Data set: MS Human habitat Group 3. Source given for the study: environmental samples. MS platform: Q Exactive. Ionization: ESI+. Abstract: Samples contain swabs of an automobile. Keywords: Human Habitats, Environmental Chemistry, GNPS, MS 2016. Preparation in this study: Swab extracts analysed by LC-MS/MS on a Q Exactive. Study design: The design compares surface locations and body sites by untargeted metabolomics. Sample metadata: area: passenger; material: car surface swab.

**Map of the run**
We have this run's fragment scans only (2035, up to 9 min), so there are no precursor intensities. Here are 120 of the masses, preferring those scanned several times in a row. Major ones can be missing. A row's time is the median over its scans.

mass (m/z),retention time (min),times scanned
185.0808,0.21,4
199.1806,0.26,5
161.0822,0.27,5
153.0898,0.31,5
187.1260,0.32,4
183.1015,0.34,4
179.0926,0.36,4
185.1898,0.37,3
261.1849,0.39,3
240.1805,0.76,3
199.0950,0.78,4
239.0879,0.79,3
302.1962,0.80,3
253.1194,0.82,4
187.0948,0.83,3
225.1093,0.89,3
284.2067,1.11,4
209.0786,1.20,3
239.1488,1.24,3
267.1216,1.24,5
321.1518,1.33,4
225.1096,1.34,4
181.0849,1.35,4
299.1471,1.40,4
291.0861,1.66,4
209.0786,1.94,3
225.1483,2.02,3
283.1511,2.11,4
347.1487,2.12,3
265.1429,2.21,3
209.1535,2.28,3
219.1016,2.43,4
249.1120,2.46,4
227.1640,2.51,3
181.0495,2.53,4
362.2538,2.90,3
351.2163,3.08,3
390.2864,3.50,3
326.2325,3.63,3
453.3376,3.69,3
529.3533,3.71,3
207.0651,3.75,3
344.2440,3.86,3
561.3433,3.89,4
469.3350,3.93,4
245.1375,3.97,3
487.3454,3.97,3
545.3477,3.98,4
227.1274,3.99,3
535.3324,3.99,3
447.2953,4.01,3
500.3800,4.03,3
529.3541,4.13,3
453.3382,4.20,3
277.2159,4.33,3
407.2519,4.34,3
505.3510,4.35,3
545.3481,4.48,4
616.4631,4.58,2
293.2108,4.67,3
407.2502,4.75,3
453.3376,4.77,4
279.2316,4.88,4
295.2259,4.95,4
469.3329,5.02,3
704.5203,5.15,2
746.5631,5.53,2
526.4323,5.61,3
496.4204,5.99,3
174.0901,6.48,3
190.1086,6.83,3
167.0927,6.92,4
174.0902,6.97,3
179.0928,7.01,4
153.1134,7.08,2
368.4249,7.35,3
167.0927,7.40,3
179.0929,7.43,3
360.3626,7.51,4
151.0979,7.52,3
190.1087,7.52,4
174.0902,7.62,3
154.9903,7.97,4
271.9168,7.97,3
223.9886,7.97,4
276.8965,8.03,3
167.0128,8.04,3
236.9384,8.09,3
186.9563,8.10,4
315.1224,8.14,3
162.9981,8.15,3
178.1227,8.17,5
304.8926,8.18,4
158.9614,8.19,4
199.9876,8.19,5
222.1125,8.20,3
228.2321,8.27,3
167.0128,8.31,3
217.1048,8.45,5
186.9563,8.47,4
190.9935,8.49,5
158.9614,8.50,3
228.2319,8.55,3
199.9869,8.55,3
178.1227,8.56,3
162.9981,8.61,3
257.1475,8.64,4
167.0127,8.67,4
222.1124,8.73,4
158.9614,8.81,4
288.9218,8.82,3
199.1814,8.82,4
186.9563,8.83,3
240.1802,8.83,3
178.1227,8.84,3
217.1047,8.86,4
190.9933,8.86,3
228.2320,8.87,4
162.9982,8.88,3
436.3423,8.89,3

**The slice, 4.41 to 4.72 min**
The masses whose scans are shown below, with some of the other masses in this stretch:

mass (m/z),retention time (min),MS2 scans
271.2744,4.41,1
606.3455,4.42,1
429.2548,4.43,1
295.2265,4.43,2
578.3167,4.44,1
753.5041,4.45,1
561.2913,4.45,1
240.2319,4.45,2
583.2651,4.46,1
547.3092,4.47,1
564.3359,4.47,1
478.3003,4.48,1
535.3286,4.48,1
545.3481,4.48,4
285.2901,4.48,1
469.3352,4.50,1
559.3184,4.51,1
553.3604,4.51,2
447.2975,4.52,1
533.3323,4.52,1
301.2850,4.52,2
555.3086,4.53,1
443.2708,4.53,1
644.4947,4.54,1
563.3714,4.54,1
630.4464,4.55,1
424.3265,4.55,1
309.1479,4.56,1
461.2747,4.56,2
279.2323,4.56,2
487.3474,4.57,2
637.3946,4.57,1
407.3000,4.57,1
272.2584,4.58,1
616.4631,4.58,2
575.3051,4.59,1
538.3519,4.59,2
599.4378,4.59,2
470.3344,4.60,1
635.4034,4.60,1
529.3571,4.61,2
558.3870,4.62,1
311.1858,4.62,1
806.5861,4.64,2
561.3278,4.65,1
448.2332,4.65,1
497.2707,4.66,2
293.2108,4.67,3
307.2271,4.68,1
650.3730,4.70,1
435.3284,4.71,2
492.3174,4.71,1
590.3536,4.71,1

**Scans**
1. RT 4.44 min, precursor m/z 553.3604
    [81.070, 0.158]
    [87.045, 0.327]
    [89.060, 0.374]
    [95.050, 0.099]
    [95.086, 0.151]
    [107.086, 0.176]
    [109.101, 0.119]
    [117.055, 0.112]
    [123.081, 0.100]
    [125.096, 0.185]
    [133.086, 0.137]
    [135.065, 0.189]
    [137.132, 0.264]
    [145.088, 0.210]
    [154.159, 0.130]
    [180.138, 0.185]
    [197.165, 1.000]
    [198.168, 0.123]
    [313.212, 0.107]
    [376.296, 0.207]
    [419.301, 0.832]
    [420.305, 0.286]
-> By mass alone: 154.159 C10H20N+, 137.132 C10H17+, 125.096 C8H13O+, 123.081 C8H11O+, 117.055 C5H9O3+, 109.101 C8H13+, 107.086 C8H11+, 95.086 C7H11+, 95.050 C6H7O+, 89.060 C4H9O2+, 87.045 C4H7O2+, 81.070 C6H9+. Commonly read as 89.060 (polyethylene glycol unit), though other structures fit. Tentative formulas, best first: C26H54N2O8P+ 0.09. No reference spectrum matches.

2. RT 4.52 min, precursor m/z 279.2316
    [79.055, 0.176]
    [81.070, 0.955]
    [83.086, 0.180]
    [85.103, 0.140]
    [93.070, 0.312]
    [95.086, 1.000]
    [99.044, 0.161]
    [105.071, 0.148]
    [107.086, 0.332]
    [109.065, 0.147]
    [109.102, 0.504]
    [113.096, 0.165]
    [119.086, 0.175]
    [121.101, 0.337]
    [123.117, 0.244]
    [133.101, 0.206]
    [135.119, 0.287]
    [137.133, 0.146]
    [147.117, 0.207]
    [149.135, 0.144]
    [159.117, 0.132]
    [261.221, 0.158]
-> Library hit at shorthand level: FA 18:3 | C18H30O2 | [M+H]+.
Peaks:
- 261.221 C18H29O+
- 147.117 C11H15+
- 137.133 C10H17+
- 123.117 C9H15+
- 121.101 C9H13+
- 119.086 C9H11+
- 109.102 C8H13+
- 109.065 C7H9O+
- 107.086 C8H11+
- 95.086 C7H11+
- 93.070 C7H9+
- 83.086 C6H11+
- 81.070 C6H9+
- 79.055 C6H7+

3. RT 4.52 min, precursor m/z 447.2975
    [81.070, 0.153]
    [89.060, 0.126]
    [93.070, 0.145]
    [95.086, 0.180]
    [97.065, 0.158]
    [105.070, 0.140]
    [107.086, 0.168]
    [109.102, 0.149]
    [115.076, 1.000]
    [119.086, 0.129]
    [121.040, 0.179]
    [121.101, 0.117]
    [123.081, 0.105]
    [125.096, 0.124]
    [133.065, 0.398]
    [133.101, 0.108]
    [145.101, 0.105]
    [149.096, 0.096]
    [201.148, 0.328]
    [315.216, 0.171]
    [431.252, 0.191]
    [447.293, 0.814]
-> By mass alone: 149.096 C10H13O+, 145.101 C11H13+, 125.096 C8H13O+, 123.081 C8H11O+, 121.101 C9H13+, 119.086 C9H11+, 115.076 C6H11O2+, 109.102 C8H13+, 107.086 C8H11+, 105.070 C8H9+, 97.065 C6H9O+, 95.086 C7H11+, 93.070 C7H9+, 89.060 C4H9O2+, 81.070 C6H9+. No confident formula. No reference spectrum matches.

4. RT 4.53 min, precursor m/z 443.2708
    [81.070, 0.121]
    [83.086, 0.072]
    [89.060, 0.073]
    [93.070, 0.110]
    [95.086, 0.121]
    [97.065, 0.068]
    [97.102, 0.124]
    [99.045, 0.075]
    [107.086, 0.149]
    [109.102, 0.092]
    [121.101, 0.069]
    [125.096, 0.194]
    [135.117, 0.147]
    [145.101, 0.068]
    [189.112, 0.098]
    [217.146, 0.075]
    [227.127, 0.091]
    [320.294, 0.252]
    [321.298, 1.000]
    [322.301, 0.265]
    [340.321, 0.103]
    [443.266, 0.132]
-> By mass alone: 145.101 C11H13+, 135.117 C10H15+, 125.096 C8H13O+, 121.101 C9H13+, 109.102 C8H13+, 107.086 C8H11+, 99.045 C5H7O2+, 97.102 C7H13+, 97.065 C6H9O+, 95.086 C7H11+, 93.070 C7H9+, 89.060 C4H9O2+, 83.086 C6H11+, 81.070 C6H9+. No confident formula. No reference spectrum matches.

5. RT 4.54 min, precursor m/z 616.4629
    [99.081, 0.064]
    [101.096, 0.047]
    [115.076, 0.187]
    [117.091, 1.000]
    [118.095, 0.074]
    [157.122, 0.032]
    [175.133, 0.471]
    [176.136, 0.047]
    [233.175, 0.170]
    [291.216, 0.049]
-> PPG (10), CC(O)COC(C)COC(C)COC(C)COC(C)COC(C)COC(C)COC(C)COC(C)COC(C)CO or a close isomer (C30H62O11, [M+NH4]+). (p = 0.95).
Peaks:
- 291.216 C15H31O5+
- 233.175 C12H25O4+
- 175.133 C9H19O3+
- 117.091 C6H13O2+
- 115.076 C6H11O2+
- 101.096 C6H13O+
- 99.081 C6H11O+
Candidates for C30H62O11 [M+NH4]+, with the chance of each:
- 0.48 PPG (10), CC(O)COC(C)COC(C)COC(C)COC(C)COC(C)COC(C)COC(C)COC(C)COC(C)CO
- 0.10 CC(O)COC(C)COC(C)COC(C)COC(C)COCC(C)OCC(C)OCC(C)OCC(C)OCC(C)O
- 0.42 not listed

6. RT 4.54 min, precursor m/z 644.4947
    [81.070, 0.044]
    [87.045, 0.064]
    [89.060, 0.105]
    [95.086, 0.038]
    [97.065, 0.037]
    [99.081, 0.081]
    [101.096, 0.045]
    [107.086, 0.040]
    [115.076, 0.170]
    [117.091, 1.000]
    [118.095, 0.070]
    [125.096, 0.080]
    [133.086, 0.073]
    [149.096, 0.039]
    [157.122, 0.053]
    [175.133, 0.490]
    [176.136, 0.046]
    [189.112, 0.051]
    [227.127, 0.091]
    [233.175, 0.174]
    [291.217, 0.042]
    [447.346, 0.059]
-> By mass alone: 157.122 C9H17O2+, 125.096 C8H13O+, 117.091 C6H13O2+, 115.076 C6H11O2+, 99.081 C6H11O+, 89.060 C4H9O2+, 87.045 C4H7O2+. No confident formula. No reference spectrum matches.

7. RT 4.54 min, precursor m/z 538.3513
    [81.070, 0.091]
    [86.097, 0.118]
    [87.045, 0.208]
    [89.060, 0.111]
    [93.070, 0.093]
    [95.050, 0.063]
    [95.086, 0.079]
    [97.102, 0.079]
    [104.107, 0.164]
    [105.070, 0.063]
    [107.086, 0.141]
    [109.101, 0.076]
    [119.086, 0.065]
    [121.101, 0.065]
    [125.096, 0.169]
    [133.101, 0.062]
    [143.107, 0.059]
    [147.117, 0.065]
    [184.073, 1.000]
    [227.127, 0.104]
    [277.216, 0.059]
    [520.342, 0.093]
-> Tentatively the lipid LPC 18:1;O (C26H52NO8P, [M+H]+). (p = 0.56).
Peaks:
- 520.342 C26H51NO7P+
- 277.216 C18H29O2+
- 184.073 C5H15NO4P+
- 147.117 C11H15+
- 143.107 C8H15O2+
- 125.096 C8H13O+
- 121.101 C9H13+
- 119.086 C9H11+
- 109.101 C8H13+
- 107.086 C8H11+
- 105.070 C8H9+
- 104.107 C5H14NO+
- 97.102 C7H13+
- 95.086 C7H11+
- 95.050 C6H7O+
- 93.070 C7H9+
- 89.060 C4H9O2+
- 87.045 C4H7O2+
- 86.097 C5H12N+
- 81.070 C6H9+

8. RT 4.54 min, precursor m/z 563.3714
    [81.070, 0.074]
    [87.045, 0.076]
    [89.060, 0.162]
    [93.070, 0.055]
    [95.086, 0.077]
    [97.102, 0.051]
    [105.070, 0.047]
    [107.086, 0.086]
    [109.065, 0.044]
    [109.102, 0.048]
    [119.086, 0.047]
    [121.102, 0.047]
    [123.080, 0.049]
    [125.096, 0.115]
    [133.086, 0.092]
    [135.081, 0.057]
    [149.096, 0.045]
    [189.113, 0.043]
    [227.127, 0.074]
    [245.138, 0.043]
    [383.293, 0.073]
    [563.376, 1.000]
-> By mass alone: 135.081 C9H11O+, 125.096 C8H13O+, 123.080 C8H11O+, 121.102 C9H13+, 119.086 C9H11+, 109.102 C8H13+, 109.065 C7H9O+, 107.086 C8H11+, 105.070 C8H9+, 97.102 C7H13+, 95.086 C7H11+, 93.070 C7H9+, 89.060 C4H9O2+, 87.045 C4H7O2+, 81.070 C6H9+. Commonly read as 89.060 (polyethylene glycol unit), though other structures fit. No confident formula. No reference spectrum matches.

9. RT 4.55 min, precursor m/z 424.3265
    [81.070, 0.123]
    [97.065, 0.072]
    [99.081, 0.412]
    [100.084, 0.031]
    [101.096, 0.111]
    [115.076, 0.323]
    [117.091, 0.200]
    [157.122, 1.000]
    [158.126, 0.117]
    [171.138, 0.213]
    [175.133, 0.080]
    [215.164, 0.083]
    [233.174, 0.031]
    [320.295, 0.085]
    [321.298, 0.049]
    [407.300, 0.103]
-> Ion C21H46NO7+, likely [M+NH4]+ of C21H42O7; structure open. (p = 0.92).
Peaks:
- 407.300 C21H43O7+
- 215.164 C12H23O3+
- 175.133 C9H19O3+
- 171.138 C10H19O2+
- 157.122 C9H17O2+
- 117.091 C6H13O2+
- 115.076 C6H11O2+
- 101.096 C6H13O+
- 99.081 C6H11O+
- 97.065 C6H9O+
- 81.070 C6H9+
Candidates for C21H42O7 [M+NH4]+, with the chance of each:
- 0.17 C=CCOCC(C)OCC(C)OCC(C)OCC(C)OCC(C)OCC(C)O
- 0.04 C=CCOCCCOCCCOCCCOCCCOCCCOCCCO (in silico)
- 0.79 not listed

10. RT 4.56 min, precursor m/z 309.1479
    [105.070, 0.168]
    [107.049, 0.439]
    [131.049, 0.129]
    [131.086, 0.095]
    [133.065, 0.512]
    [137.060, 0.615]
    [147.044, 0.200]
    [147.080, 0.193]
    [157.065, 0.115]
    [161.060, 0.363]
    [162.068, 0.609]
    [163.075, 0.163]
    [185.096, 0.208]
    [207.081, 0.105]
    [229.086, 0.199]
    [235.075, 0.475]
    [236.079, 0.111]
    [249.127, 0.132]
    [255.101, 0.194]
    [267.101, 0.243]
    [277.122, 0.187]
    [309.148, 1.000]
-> Composition C20H21O3+; not identified further. (p = 0.98).
Peaks:
- 309.148 C20H21O3+ precursor
- 277.122 C19H17O2+
- 267.101 C17H15O3+
- 255.101 C16H15O3+
- 249.127 C18H17O+
- 235.075 C16H11O2+
- 229.086 C14H13O3+
- 207.081 C15H11O+
- 185.096 C13H13O+
- 163.075 C10H11O2+
- 162.068 C10H10O2+•
- 161.060 C10H9O2+
- 157.065 C11H9O+
- 147.080 C10H11O+
- 147.044 C9H7O2+
- 137.060 C8H9O2+
- 133.065 C9H9O+
- 131.086 C10H11+
- 131.049 C9H7O+
- 107.049 C7H7O+
- 105.070 C8H9+

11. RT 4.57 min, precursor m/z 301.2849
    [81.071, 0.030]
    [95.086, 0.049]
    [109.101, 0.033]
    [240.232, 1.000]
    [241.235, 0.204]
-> Likely lauramidopropyl dimethylamine oxide, CCCCCCCCCCCC(=O)NCCC[N+](C)(C)[O-] or a close isomer (C17H36N2O2, [M+H]+). (p = 0.75).
Peaks:
- 240.232 C15H30NO+
- 95.086 C7H11+

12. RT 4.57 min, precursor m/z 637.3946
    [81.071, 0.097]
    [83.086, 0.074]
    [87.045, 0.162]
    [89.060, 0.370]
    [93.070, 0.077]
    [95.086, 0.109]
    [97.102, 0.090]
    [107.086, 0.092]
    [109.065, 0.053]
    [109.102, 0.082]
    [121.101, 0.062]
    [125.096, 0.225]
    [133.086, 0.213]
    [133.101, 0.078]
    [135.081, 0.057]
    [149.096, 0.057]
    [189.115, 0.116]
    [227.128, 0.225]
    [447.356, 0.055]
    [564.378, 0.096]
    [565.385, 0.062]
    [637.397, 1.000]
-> Elutes with scan 5, and together they fit one molecule, C30H62O11, as [M+NH4]+ there and [M+K]+ here. From this scan alone: Tentative composition C33H58NaO10+. This spectrum alone may not be enough to confirm it. (p = 0.61).
Peaks:
- 637.397 C33H58NaO10+ precursor
- 227.128 C12H19O4+
- 149.096 C10H13O+
- 135.081 C9H11O+
- 125.096 C8H13O+
- 121.101 C9H13+
- 109.102 C8H13+
- 109.065 C7H9O+
- 107.086 C8H11+
- 97.102 C7H13+
- 95.086 C7H11+
- 93.070 C7H9+
- 89.060 C4H9O2+
- 87.045 C4H7O2+
- 83.086 C6H11+
- 81.071 C6H9+

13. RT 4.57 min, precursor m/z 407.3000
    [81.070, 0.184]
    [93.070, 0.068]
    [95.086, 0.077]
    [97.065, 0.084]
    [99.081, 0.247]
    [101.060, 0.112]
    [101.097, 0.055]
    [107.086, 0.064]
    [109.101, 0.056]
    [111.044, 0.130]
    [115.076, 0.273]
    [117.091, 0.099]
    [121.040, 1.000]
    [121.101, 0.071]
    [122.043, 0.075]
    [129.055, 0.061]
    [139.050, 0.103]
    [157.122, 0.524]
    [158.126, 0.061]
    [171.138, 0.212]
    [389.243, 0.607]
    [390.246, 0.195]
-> Elutes with scan 9, and together they fit one molecule, C21H42O7, as [M+NH4]+ there and [M+H]+ here. That would make the ion C21H43O7+.

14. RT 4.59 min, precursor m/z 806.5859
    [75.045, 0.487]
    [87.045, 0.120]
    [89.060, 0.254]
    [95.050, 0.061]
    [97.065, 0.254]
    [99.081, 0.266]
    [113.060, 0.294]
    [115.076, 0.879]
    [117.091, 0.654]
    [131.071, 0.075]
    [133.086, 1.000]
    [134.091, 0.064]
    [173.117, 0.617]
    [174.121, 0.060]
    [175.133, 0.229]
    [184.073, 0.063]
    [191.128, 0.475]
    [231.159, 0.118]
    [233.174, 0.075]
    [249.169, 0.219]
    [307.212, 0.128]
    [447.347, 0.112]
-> Ion C39H84NO15+, likely [M+NH4]+ of C39H80O15; structure open. (p = 0.74).
Peaks:
- 307.212 C15H31O6+
- 249.169 C12H25O5+
- 233.174 C12H25O4+
- 231.159 C12H23O4+
- 191.128 C9H19O4+
- 175.133 C9H19O3+
- 173.117 C9H17O3+
- 131.071 C6H11O3+
- 117.091 C6H13O2+
- 115.076 C6H11O2+
- 113.060 C6H9O2+
- 99.081 C6H11O+
- 97.065 C6H9O+
- 95.050 C6H7O+
- 89.060 C4H9O2+
- 87.045 C4H7O2+
- 75.045 C3H7O2+

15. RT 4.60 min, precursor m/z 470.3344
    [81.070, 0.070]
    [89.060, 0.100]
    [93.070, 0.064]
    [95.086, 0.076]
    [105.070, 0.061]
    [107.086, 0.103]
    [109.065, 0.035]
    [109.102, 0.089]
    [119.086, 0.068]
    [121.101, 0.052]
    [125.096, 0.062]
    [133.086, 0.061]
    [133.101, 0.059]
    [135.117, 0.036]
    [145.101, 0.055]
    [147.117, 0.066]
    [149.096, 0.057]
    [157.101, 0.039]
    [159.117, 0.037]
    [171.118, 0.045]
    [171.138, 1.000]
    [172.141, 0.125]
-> Tentatively CCCCCCCC(=O)OCCOCCOCCOCCOCCOCCOCCO (C22H44O9, [M+NH4]+). (p = 0.57).
Peaks:
- 171.138 C10H19O2+
- 171.118 C13H15+
- 149.096 C10H13O+
- 147.117 C11H15+
- 145.101 C11H13+
- 125.096 C8H13O+
- 121.101 C9H13+
- 119.086 C9H11+
- 109.102 C8H13+
- 107.086 C8H11+
- 105.070 C8H9+
- 95.086 C7H11+
- 93.070 C7H9+
- 89.060 C4H9O2+
- 81.070 C6H9+
Candidates for C22H44O9 [M+NH4]+, with the chance of each:
- 0.57 CCCCCCCC(=O)OCCOCCOCCOCCOCCOCCOCCO
- 0.43 not listed

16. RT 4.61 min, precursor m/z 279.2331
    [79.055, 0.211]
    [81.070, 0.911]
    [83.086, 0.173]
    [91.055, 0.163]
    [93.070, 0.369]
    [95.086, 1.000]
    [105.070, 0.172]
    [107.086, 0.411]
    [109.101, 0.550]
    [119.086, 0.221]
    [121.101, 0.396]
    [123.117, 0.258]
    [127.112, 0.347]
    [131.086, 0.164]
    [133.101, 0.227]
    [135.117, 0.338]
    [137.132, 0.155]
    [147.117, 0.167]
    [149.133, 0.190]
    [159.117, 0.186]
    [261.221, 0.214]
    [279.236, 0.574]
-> Lipid FA 18:3 (C18H30O2, [M+H]+), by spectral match.
Peaks:
- 261.221 C18H29O+
- 149.133 C11H17+
- 147.117 C11H15+
- 137.132 C10H17+
- 135.117 C10H15+
- 131.086 C10H11+
- 123.117 C9H15+
- 121.101 C9H13+
- 119.086 C9H11+
- 109.101 C8H13+
- 107.086 C8H11+
- 105.070 C8H9+
- 95.086 C7H11+
- 93.070 C7H9+
- 91.055 C7H7+
- 83.086 C6H11+
- 81.070 C6H9+
- 79.055 C6H7+

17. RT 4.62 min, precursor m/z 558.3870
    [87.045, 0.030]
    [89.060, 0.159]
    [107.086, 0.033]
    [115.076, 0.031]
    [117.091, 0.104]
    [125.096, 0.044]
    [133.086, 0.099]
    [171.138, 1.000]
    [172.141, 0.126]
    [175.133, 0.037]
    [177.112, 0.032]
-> Tentative composition C26H56NO11+. A better scan would help confirm this. (p = 0.58).
Peaks:
- 171.138 C10H19O2+
- 125.096 C8H13O+
- 117.091 C6H13O2+
- 89.060 C4H9O2+
Candidates for C26H52O11 [M+NH4]+, with the chance of each:
- 0.39 CCCCCCCC(=O)OCCOCCOCCOCCOCCOCCOCCOCCOCCO
- 0.03 CCCCC(CC)C(=O)OCCOCCOCCOCCOCCOCCOCCOCCOCCO
- 0.58 not listed

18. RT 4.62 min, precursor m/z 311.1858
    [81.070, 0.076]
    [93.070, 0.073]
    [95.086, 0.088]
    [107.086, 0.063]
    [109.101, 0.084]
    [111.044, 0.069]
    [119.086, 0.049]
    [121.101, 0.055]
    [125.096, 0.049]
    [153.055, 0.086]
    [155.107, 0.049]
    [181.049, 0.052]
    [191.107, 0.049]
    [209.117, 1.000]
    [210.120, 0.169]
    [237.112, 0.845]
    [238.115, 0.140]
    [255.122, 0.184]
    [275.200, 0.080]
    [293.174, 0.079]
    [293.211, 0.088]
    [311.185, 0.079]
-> Ion C17H27O5+, likely [M+H]+ of C17H26O5; structure open. (p = 0.89).
Peaks:
- 311.185 C17H27O5+ precursor
- 293.174 C17H25O4+
- 255.122 C13H19O5+
- 237.112 C13H17O4+
- 209.117 C12H17O3+
- 191.107 C12H15O2+
- 181.049 C9H9O4+
- 155.107 C9H15O2+
- 153.055 C8H9O3+
- 125.096 C8H13O+
- 121.101 C9H13+
- 119.086 C9H11+
- 111.044 C6H7O2+
- 109.101 C8H13+
- 107.086 C8H11+
- 95.086 C7H11+
- 93.070 C7H9+
- 81.070 C6H9+

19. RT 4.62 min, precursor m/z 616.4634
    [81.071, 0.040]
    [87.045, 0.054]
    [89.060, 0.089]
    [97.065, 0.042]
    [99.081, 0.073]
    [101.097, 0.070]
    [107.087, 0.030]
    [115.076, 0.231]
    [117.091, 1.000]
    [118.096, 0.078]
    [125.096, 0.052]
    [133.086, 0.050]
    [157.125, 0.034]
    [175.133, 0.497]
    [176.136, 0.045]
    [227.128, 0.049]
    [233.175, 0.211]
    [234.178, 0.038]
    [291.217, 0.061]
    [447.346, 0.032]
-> PPG (10), CC(O)COC(C)COC(C)COC(C)COC(C)COC(C)COC(C)COC(C)COC(C)COC(C)CO or a close isomer (C30H62O11, [M+NH4]+). (p = 0.92).
Peaks:
- 291.217 C15H31O5+
- 233.175 C12H25O4+
- 227.128 C12H19O4+
- 175.133 C9H19O3+
- 125.096 C8H13O+
- 117.091 C6H13O2+
- 115.076 C6H11O2+
- 101.097 C6H13O+
- 99.081 C6H11O+
- 97.065 C6H9O+
- 89.060 C4H9O2+
- 87.045 C4H7O2+
Candidates for C30H62O11 [M+NH4]+, with the chance of each:
- 0.46 PPG (10), CC(O)COC(C)COC(C)COC(C)COC(C)COC(C)COC(C)COC(C)COC(C)COC(C)CO
- 0.10 CC(O)COC(C)COC(C)COC(C)COC(C)COCC(C)OCC(C)OCC(C)OCC(C)OCC(C)O
- 0.44 not listed

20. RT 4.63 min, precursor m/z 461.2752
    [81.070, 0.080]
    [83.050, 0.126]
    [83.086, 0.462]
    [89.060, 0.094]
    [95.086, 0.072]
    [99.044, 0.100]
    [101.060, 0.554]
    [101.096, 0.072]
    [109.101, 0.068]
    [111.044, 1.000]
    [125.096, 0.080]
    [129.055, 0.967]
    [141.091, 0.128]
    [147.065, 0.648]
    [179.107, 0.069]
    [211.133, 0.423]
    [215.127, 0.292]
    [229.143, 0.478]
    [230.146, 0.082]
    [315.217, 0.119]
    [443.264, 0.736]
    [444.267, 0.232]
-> Ion C23H41O9+, likely [M+H]+ of C23H40O9; structure open. (p = 0.86).
Peaks:
- 443.264 C23H39O8+
- 315.217 C17H31O5+
- 229.143 C12H21O4+
- 215.127 C11H19O4+
- 211.133 C12H19O3+
- 179.107 C11H15O2+
- 147.065 C6H11O4+
- 141.091 C8H13O2+
- 129.055 C6H9O3+
- 125.096 C8H13O+
- 111.044 C6H7O2+
- 109.101 C8H13+
- 101.096 C6H13O+
- 101.060 C5H9O2+
- 99.044 C5H7O2+
- 95.086 C7H11+
- 89.060 C4H9O2+
- 83.086 C6H11+
- 83.050 C5H7O+
- 81.070 C6H9+

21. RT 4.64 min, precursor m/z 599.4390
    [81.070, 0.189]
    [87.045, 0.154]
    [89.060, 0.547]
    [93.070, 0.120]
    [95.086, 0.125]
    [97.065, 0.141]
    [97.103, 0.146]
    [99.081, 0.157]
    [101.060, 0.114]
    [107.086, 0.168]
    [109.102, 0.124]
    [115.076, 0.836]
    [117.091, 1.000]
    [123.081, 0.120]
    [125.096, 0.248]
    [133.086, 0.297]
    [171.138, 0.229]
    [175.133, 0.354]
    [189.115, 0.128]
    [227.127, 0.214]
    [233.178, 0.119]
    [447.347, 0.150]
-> Elutes with scan 5, and the two masses fit one molecule, C30H62O11, as [M+NH4]+ there and [M+H]+ here. Tentatively PPG (10), CC(O)COC(C)COC(C)COC(C)COC(C)COC(C)COC(C)COC(C)COC(C)COC(C)CO or a related isomer (C30H62O11, [M+H]+). (p = 0.56).
Peaks:
- 227.127 C12H19O4+
- 175.133 C9H19O3+
- 171.138 C10H19O2+
- 125.096 C8H13O+
- 123.081 C8H11O+
- 117.091 C6H13O2+
- 115.076 C6H11O2+
- 109.102 C8H13+
- 107.086 C8H11+
- 101.060 C5H9O2+
- 99.081 C6H11O+
- 97.065 C6H9O+
- 95.086 C7H11+
- 93.070 C7H9+
- 89.060 C4H9O2+
- 87.045 C4H7O2+
- 81.070 C6H9+
Candidates for C30H62O11 [M+H]+, with the chance of each:
- 0.28 PPG (10), CC(O)COC(C)COC(C)COC(C)COC(C)COC(C)COC(C)COC(C)COC(C)COC(C)CO
- 0.72 not listed

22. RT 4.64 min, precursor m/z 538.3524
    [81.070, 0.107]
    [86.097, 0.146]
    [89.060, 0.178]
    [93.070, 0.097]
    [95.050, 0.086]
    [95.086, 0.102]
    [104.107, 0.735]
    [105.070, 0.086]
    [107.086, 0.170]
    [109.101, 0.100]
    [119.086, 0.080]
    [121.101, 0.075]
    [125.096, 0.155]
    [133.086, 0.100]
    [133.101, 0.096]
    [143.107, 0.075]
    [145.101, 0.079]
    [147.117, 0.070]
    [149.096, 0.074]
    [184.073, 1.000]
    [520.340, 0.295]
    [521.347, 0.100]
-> Tentatively the lipid LPC 18:1;O (C26H52NO8P, [M+H]+). (p = 0.57).
Peaks:
- 520.340 C26H51NO7P+
- 184.073 C5H15NO4P+
- 149.096 C10H13O+
- 147.117 C11H15+
- 145.101 C11H13+
- 143.107 C8H15O2+
- 125.096 C8H13O+
- 121.101 C9H13+
- 119.086 C9H11+
- 109.101 C8H13+
- 107.086 C8H11+
- 105.070 C8H9+
- 104.107 C5H14NO+
- 95.086 C7H11+
- 95.050 C6H7O+
- 93.070 C7H9+
- 89.060 C4H9O2+
- 86.097 C5H12N+
- 81.070 C6H9+

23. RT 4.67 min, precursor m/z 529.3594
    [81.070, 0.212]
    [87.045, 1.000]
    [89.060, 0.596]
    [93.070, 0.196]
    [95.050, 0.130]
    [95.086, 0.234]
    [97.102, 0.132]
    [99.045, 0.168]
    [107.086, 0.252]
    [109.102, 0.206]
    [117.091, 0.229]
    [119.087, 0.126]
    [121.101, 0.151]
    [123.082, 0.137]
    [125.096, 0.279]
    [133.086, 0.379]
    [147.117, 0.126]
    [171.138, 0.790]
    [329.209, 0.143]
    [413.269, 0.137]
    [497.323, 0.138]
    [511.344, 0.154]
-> By mass alone: 147.117 C11H15+, 125.096 C8H13O+, 121.101 C9H13+, 117.091 C6H13O2+, 109.102 C8H13+, 107.086 C8H11+, 99.045 C5H7O2+, 97.102 C7H13+, 95.086 C7H11+, 95.050 C6H7O+, 93.070 C7H9+, 89.060 C4H9O2+, 87.045 C4H7O2+, 81.070 C6H9+. Commonly read as 89.060 (polyethylene glycol unit), though other structures fit. Tentative formulas, best first: C26H49N4O7+ 0.15. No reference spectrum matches.

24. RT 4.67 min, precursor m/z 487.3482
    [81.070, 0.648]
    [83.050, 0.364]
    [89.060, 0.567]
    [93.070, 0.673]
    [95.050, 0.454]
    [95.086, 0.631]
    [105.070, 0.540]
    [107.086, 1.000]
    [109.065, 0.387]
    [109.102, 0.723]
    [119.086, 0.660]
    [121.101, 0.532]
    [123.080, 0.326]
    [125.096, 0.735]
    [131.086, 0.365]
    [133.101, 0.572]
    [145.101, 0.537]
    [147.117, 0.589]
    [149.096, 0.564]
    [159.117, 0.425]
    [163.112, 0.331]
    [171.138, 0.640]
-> By mass alone: 159.117 C12H15+, 149.096 C10H13O+, 147.117 C11H15+, 145.101 C11H13+, 131.086 C10H11+, 125.096 C8H13O+, 123.080 C8H11O+, 121.101 C9H13+, 119.086 C9H11+, 109.102 C8H13+, 109.065 C7H9O+, 107.086 C8H11+, 105.070 C8H9+, 95.086 C7H11+, 95.050 C6H7O+, 93.070 C7H9+, 89.060 C4H9O2+, 83.050 C5H7O+, 81.070 C6H9+. Commonly read as 89.060 (polyethylene glycol unit), though other structures fit. Tentative formulas, best first: C24H47N4O6+ 0.16. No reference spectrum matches.

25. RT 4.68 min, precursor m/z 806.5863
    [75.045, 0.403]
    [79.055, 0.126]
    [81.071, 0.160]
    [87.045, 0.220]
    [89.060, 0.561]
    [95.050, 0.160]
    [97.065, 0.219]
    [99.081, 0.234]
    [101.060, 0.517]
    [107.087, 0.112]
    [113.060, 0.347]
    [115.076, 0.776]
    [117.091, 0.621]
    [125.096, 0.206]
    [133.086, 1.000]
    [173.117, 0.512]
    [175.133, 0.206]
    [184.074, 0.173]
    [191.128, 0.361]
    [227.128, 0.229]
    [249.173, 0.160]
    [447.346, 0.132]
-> Ion C39H84NO15+, likely [M+NH4]+ of C39H80O15; structure open. (p = 0.72).
Peaks:
- 249.173 C15H23NO2+•
- 227.128 C12H19O4+
- 191.128 C9H19O4+
- 175.133 C9H19O3+
- 173.117 C9H17O3+
- 125.096 C8H13O+
- 117.091 C6H13O2+
- 115.076 C6H11O2+
- 113.060 C6H9O2+
- 101.060 C5H9O2+
- 99.081 C6H11O+
- 97.065 C6H9O+
- 95.050 C6H7O+
- 89.060 C4H9O2+
- 87.045 C4H7O2+
- 81.071 C6H9+
- 79.055 C6H7+
- 75.045 C3H7O2+

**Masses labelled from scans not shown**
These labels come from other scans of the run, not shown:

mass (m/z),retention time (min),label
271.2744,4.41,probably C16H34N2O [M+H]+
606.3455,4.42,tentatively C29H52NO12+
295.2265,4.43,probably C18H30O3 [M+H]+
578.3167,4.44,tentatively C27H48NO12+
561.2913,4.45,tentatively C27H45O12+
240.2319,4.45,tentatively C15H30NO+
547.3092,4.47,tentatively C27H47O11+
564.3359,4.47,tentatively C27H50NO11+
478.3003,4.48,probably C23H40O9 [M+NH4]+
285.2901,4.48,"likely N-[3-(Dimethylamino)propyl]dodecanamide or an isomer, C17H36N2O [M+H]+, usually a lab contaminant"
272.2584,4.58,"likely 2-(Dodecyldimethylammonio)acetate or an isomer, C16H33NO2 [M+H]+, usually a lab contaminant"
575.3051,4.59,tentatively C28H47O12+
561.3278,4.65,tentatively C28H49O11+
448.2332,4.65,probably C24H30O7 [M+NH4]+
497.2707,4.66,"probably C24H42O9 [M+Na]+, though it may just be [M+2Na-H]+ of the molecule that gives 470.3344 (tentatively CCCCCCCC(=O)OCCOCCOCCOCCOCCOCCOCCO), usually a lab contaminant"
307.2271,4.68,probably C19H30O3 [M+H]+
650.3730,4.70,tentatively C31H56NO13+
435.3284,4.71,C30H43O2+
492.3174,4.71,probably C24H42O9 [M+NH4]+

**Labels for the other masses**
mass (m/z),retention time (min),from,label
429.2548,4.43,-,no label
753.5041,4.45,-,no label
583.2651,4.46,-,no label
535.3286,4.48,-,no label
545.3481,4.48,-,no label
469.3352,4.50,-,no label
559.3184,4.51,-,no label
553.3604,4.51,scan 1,no label
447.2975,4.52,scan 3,no label
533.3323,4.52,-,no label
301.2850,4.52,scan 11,"likely lauramidopropyl dimethylamine oxide or an isomer, C17H36N2O2 [M+H]+, usually a lab contaminant"
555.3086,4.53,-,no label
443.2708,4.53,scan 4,no label
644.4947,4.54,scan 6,no label
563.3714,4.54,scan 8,no label
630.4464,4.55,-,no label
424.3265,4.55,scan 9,probably C21H42O7 [M+NH4]+
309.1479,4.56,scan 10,C20H21O3+
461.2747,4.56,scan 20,probably C23H40O9 [M+H]+
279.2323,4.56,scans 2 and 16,"putatively FA 18:3, C18H30O2 [M+H]+"
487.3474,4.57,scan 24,no label
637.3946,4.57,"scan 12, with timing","tentatively C33H58NaO10+, though it may just be [M+K]+ of the molecule that gives 616.4631 (PPG (10) or an isomer), usually a lab contaminant"
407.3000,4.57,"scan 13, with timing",probably [M+H]+ of the molecule that gives 424.3265 (C21H42O7)
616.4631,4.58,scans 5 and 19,"PPG (10) or an isomer, C30H62O11 [M+NH4]+, usually a lab contaminant"
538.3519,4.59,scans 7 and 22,"tentatively LPC 18:1;O, C26H52NO8P [M+H]+"
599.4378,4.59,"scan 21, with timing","probably [M+H]+ of the molecule that gives 616.4631 (PPG (10) or an isomer), usually a lab contaminant"
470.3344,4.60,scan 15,"tentatively CCCCCCCC(=O)OCCOCCOCCOCCOCCOCCOCCO, C22H44O9 [M+NH4]+, usually a lab contaminant"
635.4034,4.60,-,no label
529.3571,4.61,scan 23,no label
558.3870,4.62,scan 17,tentatively C26H56NO11+
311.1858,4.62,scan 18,probably C17H26O5 [M+H]+
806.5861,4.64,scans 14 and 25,probably C39H80O15 [M+NH4]+
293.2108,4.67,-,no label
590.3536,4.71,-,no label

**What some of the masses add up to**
- At 4.55 min, 2 masses probably come from one molecule, C21H42O7: 424.3265 [M+NH4]+ and 407.3000 [M+H]+.
- At 4.58 min, 2 masses probably come from one molecule, PPG (10) or an isomer (C30H62O11), usually a lab contaminant: 616.4631 [M+NH4]+ and 599.4378 [M+H]+.